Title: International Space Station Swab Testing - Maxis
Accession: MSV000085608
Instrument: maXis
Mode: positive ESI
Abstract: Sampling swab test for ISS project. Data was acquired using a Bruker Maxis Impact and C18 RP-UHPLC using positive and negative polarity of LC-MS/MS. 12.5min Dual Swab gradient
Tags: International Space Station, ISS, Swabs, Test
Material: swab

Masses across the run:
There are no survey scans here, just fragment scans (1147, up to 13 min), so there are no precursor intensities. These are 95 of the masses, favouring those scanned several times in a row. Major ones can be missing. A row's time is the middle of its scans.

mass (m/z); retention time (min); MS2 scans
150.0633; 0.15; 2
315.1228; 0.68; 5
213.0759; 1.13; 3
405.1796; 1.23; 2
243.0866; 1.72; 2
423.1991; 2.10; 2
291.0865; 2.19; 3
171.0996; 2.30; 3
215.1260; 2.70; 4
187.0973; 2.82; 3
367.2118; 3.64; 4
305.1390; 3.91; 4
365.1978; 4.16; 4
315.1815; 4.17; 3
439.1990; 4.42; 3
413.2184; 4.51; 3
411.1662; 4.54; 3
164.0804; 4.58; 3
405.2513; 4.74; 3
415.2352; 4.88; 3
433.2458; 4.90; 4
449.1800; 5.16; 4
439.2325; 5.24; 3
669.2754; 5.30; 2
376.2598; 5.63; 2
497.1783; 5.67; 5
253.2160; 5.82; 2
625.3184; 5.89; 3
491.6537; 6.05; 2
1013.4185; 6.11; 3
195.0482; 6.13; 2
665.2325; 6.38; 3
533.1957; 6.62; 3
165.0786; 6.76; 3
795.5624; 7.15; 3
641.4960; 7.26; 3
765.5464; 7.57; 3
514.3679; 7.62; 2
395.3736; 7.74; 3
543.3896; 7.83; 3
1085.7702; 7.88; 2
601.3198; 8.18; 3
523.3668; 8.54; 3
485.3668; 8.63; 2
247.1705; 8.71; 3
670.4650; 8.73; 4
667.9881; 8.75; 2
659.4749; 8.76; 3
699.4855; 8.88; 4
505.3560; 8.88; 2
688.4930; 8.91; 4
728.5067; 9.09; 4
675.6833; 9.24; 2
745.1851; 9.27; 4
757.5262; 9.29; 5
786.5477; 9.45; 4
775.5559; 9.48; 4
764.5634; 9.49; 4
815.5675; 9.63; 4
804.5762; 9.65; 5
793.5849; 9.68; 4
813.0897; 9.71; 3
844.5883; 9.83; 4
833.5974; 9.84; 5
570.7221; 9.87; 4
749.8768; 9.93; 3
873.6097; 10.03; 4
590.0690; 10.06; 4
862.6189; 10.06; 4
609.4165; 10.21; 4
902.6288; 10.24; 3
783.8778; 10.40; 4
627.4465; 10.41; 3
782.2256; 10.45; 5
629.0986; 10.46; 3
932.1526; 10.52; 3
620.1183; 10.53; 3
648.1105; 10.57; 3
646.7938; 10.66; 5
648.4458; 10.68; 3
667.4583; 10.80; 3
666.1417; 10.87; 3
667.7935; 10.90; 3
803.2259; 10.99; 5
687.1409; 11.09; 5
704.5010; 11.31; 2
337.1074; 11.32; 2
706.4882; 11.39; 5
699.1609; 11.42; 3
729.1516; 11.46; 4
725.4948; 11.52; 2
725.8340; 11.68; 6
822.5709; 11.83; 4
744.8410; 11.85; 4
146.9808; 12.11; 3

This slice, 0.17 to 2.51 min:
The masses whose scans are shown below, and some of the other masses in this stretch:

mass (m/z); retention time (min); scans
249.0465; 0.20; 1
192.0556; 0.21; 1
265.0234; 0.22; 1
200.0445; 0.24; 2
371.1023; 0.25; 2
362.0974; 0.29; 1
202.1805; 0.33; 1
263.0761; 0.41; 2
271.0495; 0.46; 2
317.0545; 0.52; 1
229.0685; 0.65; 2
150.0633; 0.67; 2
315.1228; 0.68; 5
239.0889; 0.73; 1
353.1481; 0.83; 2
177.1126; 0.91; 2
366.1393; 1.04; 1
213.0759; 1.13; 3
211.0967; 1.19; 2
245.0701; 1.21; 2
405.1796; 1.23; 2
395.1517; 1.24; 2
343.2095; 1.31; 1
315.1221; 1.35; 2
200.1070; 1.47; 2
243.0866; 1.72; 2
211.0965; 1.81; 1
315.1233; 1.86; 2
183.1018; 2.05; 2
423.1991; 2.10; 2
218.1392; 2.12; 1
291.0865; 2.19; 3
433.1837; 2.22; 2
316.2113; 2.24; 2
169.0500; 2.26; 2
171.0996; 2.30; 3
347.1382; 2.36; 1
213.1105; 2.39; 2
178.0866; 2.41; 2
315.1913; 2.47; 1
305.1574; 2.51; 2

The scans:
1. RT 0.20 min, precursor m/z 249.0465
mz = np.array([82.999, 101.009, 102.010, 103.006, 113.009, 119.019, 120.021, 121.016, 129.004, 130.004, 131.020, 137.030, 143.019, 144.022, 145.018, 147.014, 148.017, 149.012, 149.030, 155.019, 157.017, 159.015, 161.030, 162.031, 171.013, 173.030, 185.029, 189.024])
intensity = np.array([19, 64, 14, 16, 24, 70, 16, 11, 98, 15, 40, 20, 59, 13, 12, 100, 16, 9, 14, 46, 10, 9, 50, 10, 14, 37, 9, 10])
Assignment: Tentative formulas, best first: C6H9N4O7+ 0.19.

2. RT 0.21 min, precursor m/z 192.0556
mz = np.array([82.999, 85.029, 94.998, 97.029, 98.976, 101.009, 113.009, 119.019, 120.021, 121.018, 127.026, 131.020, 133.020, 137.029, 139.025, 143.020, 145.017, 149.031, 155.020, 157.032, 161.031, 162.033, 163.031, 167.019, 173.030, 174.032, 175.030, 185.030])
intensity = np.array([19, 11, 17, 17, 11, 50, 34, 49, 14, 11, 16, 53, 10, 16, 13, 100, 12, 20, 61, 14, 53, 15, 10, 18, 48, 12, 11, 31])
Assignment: Neutral losses: NH3 to 175.030. Low-mass fragments fit 85.029 C4H5O2+.

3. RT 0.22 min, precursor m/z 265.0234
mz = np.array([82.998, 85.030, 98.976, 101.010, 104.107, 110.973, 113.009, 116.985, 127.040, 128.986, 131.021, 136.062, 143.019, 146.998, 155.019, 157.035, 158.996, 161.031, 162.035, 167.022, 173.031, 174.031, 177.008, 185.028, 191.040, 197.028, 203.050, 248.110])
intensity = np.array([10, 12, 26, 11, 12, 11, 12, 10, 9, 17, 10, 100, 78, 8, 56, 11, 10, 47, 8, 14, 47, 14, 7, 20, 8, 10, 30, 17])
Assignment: Low-mass fragments fit 85.030 C4H5O2+.

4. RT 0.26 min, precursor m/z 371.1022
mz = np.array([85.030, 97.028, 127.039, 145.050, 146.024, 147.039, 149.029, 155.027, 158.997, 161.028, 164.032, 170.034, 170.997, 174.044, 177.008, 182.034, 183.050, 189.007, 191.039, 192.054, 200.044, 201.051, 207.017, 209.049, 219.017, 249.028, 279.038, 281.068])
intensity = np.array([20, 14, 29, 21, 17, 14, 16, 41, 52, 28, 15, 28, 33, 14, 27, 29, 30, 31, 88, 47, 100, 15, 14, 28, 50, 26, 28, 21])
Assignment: Neutral losses: C6H10O5 to 209.049, C6H12O6 to 191.039. Low-mass fragments fit 85.030 C4H5O2+.

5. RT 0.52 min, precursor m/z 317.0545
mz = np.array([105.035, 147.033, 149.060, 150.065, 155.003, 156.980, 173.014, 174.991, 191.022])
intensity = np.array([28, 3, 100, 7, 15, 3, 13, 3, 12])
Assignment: Neutral losses: C6H10O5 to 155.003. Tentative formulas, best first: C10H13N4O6S+ 0.36.

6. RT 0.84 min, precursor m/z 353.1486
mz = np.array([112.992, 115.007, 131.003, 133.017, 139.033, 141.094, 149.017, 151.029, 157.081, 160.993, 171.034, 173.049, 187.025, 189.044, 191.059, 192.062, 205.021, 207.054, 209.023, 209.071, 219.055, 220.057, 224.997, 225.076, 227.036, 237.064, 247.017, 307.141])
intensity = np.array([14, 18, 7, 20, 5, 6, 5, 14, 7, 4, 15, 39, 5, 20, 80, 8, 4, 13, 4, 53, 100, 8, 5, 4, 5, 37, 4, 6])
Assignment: Tentative formulas, best first: C12H25N4O6S+ 0.16.

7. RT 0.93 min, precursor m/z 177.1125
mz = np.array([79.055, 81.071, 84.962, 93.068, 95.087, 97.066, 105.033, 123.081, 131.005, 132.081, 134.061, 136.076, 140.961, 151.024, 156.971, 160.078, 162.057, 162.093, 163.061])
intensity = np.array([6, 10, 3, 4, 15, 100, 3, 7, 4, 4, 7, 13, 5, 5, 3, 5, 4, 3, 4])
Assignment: Tentative formulas, best first: C8H17O4+ 0.45.

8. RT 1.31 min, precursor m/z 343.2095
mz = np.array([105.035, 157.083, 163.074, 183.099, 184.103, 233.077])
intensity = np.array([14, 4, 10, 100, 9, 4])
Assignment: The ion is C16H32NaO6+. (p = 0.97).
Peak assignments:
  105.035 C7H5O+
  183.099 C8H16NaO3+

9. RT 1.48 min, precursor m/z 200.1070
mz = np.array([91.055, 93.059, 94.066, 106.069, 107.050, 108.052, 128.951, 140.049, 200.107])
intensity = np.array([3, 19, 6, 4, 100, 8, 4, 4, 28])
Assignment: Tentative formulas, best first: C13H14NO+ 0.98. If right, neutral C13H13NO, [M+H]+. If C13H14NO+: fragments: 107.050 C7H7O+, 94.066 C6H8N+.

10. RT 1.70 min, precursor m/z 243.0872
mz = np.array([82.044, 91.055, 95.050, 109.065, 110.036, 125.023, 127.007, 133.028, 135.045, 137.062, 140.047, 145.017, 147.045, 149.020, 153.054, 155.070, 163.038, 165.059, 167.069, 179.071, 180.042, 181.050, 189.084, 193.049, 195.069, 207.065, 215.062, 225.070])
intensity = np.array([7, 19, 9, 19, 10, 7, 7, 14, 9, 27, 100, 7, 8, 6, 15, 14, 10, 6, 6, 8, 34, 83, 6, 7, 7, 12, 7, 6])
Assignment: Likely formula C11H14O6 ([M+H]+, ion C11H15O6+). (p = 0.96). Class: Organooxygen compounds.
Structure candidates for C11H14O6 [M+H]+, most likely first:
  2,3-dihydroxy-1-(4-hydroxy-3,5-dimethoxyphenyl)propan-1-one, COc1cc(C(=O)C(O)CO)cc(OC)c1O 0.50
  3,3-dihydroxy-1-(4-hydroxy-3,5-dimethoxyphenyl)propan-1-one, COc1cc(C(=O)CC(O)O)cc(OC)c1O 0.06
  syringylglycerol, COc1cc(C(=O)OCCO)cc(OC)c1O 0.03
  not listed 0.41
Peak assignments:
  91.055 C7H7+
  95.050 C6H7O+
  109.065 C7H9O+
  125.023 C6H5O3+
  133.028 C8H5O2+
  135.045 C8H7O2+
  137.062 C8H9O2+
  147.045 C9H7O2+
  153.054 C8H9O3+ (C3H6O3 lost)
  155.070 C8H11O3+ (C3H4O3 lost)
  163.038 C9H7O3+
  167.069 C9H11O3+ (C2H4O3 lost)
  179.071 C10H11O3+ (CH2O2 + H2O lost)
  181.050 C9H9O4+ (C2H6O2 lost)
  193.049 C10H9O4+
  207.065 C11H11O4+ (2 H2O lost)

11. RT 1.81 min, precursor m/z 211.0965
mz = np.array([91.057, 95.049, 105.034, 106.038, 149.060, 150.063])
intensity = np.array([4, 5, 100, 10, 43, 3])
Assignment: [M+H]+ of C11H14O4; a weak lead is 2-(2-Hydroxyethoxy)ethyl benzoate, O=C(OCCOCCO)c1ccccc1 or something close to it. (p = 0.52).
Structure candidates for C11H14O4 [M+H]+, most likely first:
  2-(2-Hydroxyethoxy)ethyl benzoate, O=C(OCCOCCO)c1ccccc1 0.43
  not listed 0.57
Peak assignments:
  95.049 C6H7O+
  105.034 C7H5O+
  149.060 C9H9O2+ (C2H6O2 lost)

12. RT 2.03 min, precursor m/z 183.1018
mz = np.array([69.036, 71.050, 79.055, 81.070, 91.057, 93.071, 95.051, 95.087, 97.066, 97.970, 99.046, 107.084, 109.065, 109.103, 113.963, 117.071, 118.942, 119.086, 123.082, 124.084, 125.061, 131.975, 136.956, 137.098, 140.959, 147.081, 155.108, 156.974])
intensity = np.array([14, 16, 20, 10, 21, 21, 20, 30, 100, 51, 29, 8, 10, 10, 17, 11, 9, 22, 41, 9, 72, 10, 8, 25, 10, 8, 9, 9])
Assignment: The ion is C10H15O3+. (p = 0.99).
Peak assignments:
  71.050 C4H7O+
  79.055 C6H7+
  81.070 C6H9+
  93.071 C7H9+ (C3H6O3 lost)
  95.051 C6H7O+ (C4H8O2 lost)
  95.087 C7H11+ (C3H4O3 lost)
  97.066 C6H9O+ (C4H6O2 lost)
  99.046 C5H7O2+ (C5H8O lost)
  109.065 C7H9O+ (C3H6O2 lost)
  109.103 C8H13+ (C2H2O3 lost)
  117.071 C9H9+
  119.086 C9H11+ (CH2O2 + H2O lost)
  123.082 C8H11O+ (C2H4O2 lost)
  125.061 C7H9O2+ (C3H6O lost)
  137.098 C9H13O+ (CH2O2 lost)
  147.081 C10H11O+ (2 H2O lost)
  155.108 C9H15O2+ (CO lost)

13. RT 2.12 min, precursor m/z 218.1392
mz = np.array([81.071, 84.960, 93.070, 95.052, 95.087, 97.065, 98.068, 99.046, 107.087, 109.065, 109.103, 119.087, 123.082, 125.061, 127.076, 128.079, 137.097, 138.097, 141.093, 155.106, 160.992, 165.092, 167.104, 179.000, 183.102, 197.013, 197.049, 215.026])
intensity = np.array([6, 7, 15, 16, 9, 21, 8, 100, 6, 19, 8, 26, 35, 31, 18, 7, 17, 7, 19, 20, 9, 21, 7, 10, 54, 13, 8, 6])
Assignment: Likely formula C10H16O4 ([M+NH4]+, ion C10H20NO4+). (p = 0.94).
Structure candidates for C10H16O4 [M+NH4]+, most likely first:
  6,9-dioxo-decanoic acid, CC(=O)CCC(=O)CCCCC(=O)O 0.32
  4-acetyl-4-hydroxyoctane-2,7-dione, CC(=O)CCC(O)(CC(C)=O)C(C)=O 0.03
  not listed 0.65
Peak assignments:
  81.071 C6H9+
  93.070 C7H9+
  95.087 C7H11+
  97.065 C6H9O+
  99.046 C5H7O2+
  107.087 C8H11+
  109.065 C7H9O+
  109.103 C8H13+
  119.087 C9H11+
  123.082 C8H11O+
  125.061 C7H9O2+
  127.076 C7H11O2+ (C3H9NO2 lost)
  137.097 C9H13O+
  141.093 C8H13O2+ (C2H7NO2 lost)
  155.106 C9H15O2+ (CH5NO2 lost)
  165.092 C10H13O2+ (2 H2O + NH3 lost)
  183.102 C10H15O3+ (H2O + NH3 lost)

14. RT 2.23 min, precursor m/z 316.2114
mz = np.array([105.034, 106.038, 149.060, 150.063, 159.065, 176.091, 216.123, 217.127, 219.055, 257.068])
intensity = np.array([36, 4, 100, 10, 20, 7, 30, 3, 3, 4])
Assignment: [M+H]+ of C16H29NO5; a weak lead is COC(=O)CCC(=O)OCCN1C(C)(C)CC(O)CC1(C)C or something close to it. (p = 0.52).
Structure candidates for C16H29NO5 [M+H]+, most likely first:
  COC(=O)CCC(=O)OCCN1C(C)(C)CC(O)CC1(C)C 0.41
  C=C(CC(=O)OC)OOCCN1C(C)(C)CC(O)CC1(C)C 0.07
  COC(=O)CCC(=O)OCCN1C(C)(C)CCC(O)C1(C)C 0.05
  not listed 0.47
Peak assignments:
  105.034 C7H5O+
  149.060 C9H9O2+
  159.065 C7H11O4+
  176.091 C7H14NO4+
  216.123 C10H18NO4+

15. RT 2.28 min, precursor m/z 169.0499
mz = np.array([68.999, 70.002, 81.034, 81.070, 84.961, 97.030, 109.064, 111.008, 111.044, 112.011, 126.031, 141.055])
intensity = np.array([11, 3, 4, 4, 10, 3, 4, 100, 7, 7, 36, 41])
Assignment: Tentatively 2,6-Dimethoxyquinone, COC1=CC(=O)C=C(OC)C1=O (C8H8O4, [M+H]+). (p = 0.60). Class: Organooxygen compounds.
Structure candidates for C8H8O4 [M+H]+, most likely first:
  2,6-Dimethoxyquinone, COC1=CC(=O)C=C(OC)C1=O 0.60
  2,5-Dimethoxy-1,4-benzoquinone, COC1=CC(=O)C(OC)=CC1=O 0.14
  4,5-dimethoxycyclohexa-3,5-diene-1,2-dione, COC1=CC(=O)C(=O)C=C1OC 0.05
  3,5-dimethoxycyclohexa-3,5-diene-1,2-dione, COC1=CC(=O)C(=O)C(OC)=C1 0.04
  not listed 0.17
Peak assignments:
  68.999 C3HO2+
  111.008 C5H3O3+ (C3H6O lost)
  111.044 C6H7O2+ (C2H2O2 lost)
  141.055 C7H9O3+ (CO lost)

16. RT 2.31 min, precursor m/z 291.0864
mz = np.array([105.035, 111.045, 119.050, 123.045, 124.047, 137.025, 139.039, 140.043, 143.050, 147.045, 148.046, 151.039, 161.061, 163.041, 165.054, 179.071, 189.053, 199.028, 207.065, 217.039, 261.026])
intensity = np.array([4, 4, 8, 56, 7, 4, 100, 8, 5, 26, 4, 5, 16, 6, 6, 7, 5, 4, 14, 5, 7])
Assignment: C15H14O6, seen as [M+H]+. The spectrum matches epicatechin, Oc1cc(O)c2c(c1)OC(c1ccc(O)c(O)c1)C(O)C2 (MSI level 2). Could also be 3`,4,4`,5,7-Pentahydroxyflavan (Oc1cc(O)c2c(c1)OC(c1ccc(O)c(O)c1)CC2O). Belongs to Phenylpropanoids and polyketides > Flavonoids.
Peak assignments:
  111.045 C6H7O2+
  119.050 C8H7O+
  123.045 C7H7O2+
  137.025 C7H5O3+
  139.039 C7H7O3+
  143.050 C10H7O+
  147.045 C9H7O2+
  151.039 C8H7O3+
  161.061 C10H9O2+
  163.041 C9H7O3+
  165.054 C9H9O3+
  179.071 C10H11O3+
  189.053 C11H9O3+
  207.065 C11H11O4+ (C4H4O2 lost)

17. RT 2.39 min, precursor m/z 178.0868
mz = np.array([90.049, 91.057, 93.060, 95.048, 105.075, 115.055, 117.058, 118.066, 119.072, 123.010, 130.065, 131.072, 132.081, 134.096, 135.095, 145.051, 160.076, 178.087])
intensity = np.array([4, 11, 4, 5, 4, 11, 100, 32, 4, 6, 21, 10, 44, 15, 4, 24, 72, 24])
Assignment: Likely formula C10H11NO2 ([M+H]+, ion C10H12NO2+). (p = 0.96).
Structure candidates for C10H11NO2 [M+H]+, most likely first:
  3-[2-(methylamino)phenyl]prop-2-enoic acid, CNc1ccccc1C=CC(=O)O 0.33
  not listed 0.67
Peak assignments:
  95.048 C6H7O+ (C4H5NO lost)
  115.055 C9H7+ (CH5NO2 lost)
  118.066 C8H8N+ (C2H4O2 lost)
  130.065 C9H8N+ (CH4O2 lost)
  132.081 C9H10N+ (CH2O2 lost)
  134.096 C9H12N+ (CO2 lost)
  160.076 C10H10NO+ (H2O lost)
  178.087 C10H12NO2+ (precursor)

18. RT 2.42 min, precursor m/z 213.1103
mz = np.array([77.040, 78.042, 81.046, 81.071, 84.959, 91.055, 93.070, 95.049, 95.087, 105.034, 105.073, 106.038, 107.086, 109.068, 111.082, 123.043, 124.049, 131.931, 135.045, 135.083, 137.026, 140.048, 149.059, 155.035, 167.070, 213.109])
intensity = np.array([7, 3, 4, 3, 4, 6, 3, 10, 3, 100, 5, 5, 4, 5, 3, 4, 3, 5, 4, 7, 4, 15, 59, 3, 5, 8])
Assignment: Likely formula C11H16O4 ([M+H]+, ion C11H17O4+). A better scan would help confirm this. (p = 0.74).
Structure candidates for C11H16O4 [M+H]+, most likely first:
  4-(3-hydroxypropyl)-2,6-dimethoxyphenol, COc1cc(CCCO)cc(OC)c1O 0.09
  2-[2-hydroxyethoxy(phenyl)methoxy]ethanol, OCCOC(OCCO)c1ccccc1 0.03
  not listed 0.88
Peak assignments:
  77.040 C6H5+
  91.055 C7H7+
  95.049 C6H7O+
  105.034 C7H5O+
  107.086 C8H11+
  135.083 C9H11O+ (C2H6O3 lost)
  149.059 C9H9O2+
  167.070 C9H11O3+ (C2H6O lost)

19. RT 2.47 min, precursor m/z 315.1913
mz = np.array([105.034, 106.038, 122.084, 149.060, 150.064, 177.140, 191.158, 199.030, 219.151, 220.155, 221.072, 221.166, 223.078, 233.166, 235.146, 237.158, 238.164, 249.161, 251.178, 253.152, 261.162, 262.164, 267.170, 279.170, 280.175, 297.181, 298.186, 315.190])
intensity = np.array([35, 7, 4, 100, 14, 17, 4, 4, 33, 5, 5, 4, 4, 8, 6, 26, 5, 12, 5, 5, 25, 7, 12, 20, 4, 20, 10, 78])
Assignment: Neutral losses: H2O to 297.181, 2 H2O to 279.170, 3 H2O to 261.162.

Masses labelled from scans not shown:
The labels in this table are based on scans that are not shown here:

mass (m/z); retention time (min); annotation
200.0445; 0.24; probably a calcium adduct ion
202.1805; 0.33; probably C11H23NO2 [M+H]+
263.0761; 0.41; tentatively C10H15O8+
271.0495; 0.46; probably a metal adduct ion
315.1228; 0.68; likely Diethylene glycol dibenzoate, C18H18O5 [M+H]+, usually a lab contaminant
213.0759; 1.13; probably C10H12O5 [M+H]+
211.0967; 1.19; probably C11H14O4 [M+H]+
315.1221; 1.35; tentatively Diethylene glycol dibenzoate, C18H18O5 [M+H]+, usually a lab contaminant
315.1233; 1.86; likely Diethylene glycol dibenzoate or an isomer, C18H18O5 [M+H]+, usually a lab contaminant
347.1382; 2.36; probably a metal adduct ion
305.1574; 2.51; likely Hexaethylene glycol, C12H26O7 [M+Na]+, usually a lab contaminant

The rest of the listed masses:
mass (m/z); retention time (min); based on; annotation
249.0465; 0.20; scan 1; unknown
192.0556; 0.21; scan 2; unknown
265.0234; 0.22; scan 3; unknown
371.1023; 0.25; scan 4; unknown
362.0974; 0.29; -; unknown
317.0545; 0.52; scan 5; unknown
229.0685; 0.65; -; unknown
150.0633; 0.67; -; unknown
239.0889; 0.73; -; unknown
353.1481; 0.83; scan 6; unknown
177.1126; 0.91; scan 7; unknown
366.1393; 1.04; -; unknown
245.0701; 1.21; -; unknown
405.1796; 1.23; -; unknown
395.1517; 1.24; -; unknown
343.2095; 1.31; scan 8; C16H32NaO6+
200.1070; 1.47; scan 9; unknown
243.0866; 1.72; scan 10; probably C11H14O6 [M+H]+
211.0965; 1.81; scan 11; tentatively 2-(2-Hydroxyethoxy)ethyl benzoate or an isomer, C11H14O4 [M+H]+, usually a lab contaminant
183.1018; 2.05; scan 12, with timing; probably [M+H-H2O]+ of the molecule that gives 218.1392 (C10H16O4)
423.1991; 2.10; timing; probably [2M+Na]+ of the molecule that gives 218.1392 (C10H16O4)
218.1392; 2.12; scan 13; probably C10H16O4 [M+NH4]+
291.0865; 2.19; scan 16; putatively epicatechin or an isomer, C15H14O6 [M+H]+
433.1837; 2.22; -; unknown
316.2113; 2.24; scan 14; tentatively COC(=O)CCC(=O)OCCN1C(C)(C)CC(O)CC1(C)C or an isomer, C16H29NO5 [M+H]+, usually a lab contaminant
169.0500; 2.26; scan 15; tentatively 2,6-Dimethoxyquinone, C8H8O4 [M+H]+
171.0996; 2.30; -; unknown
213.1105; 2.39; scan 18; probably C11H16O4 [M+H]+
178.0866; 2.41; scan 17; probably C10H11NO2 [M+H]+
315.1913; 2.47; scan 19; unknown

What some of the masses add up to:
- At 2.12 min, 3 masses probably come from one molecule, C10H16O4: 218.1392 [M+NH4]+, 183.1018 [M+H-H2O]+ and 423.1991 [2M+Na]+.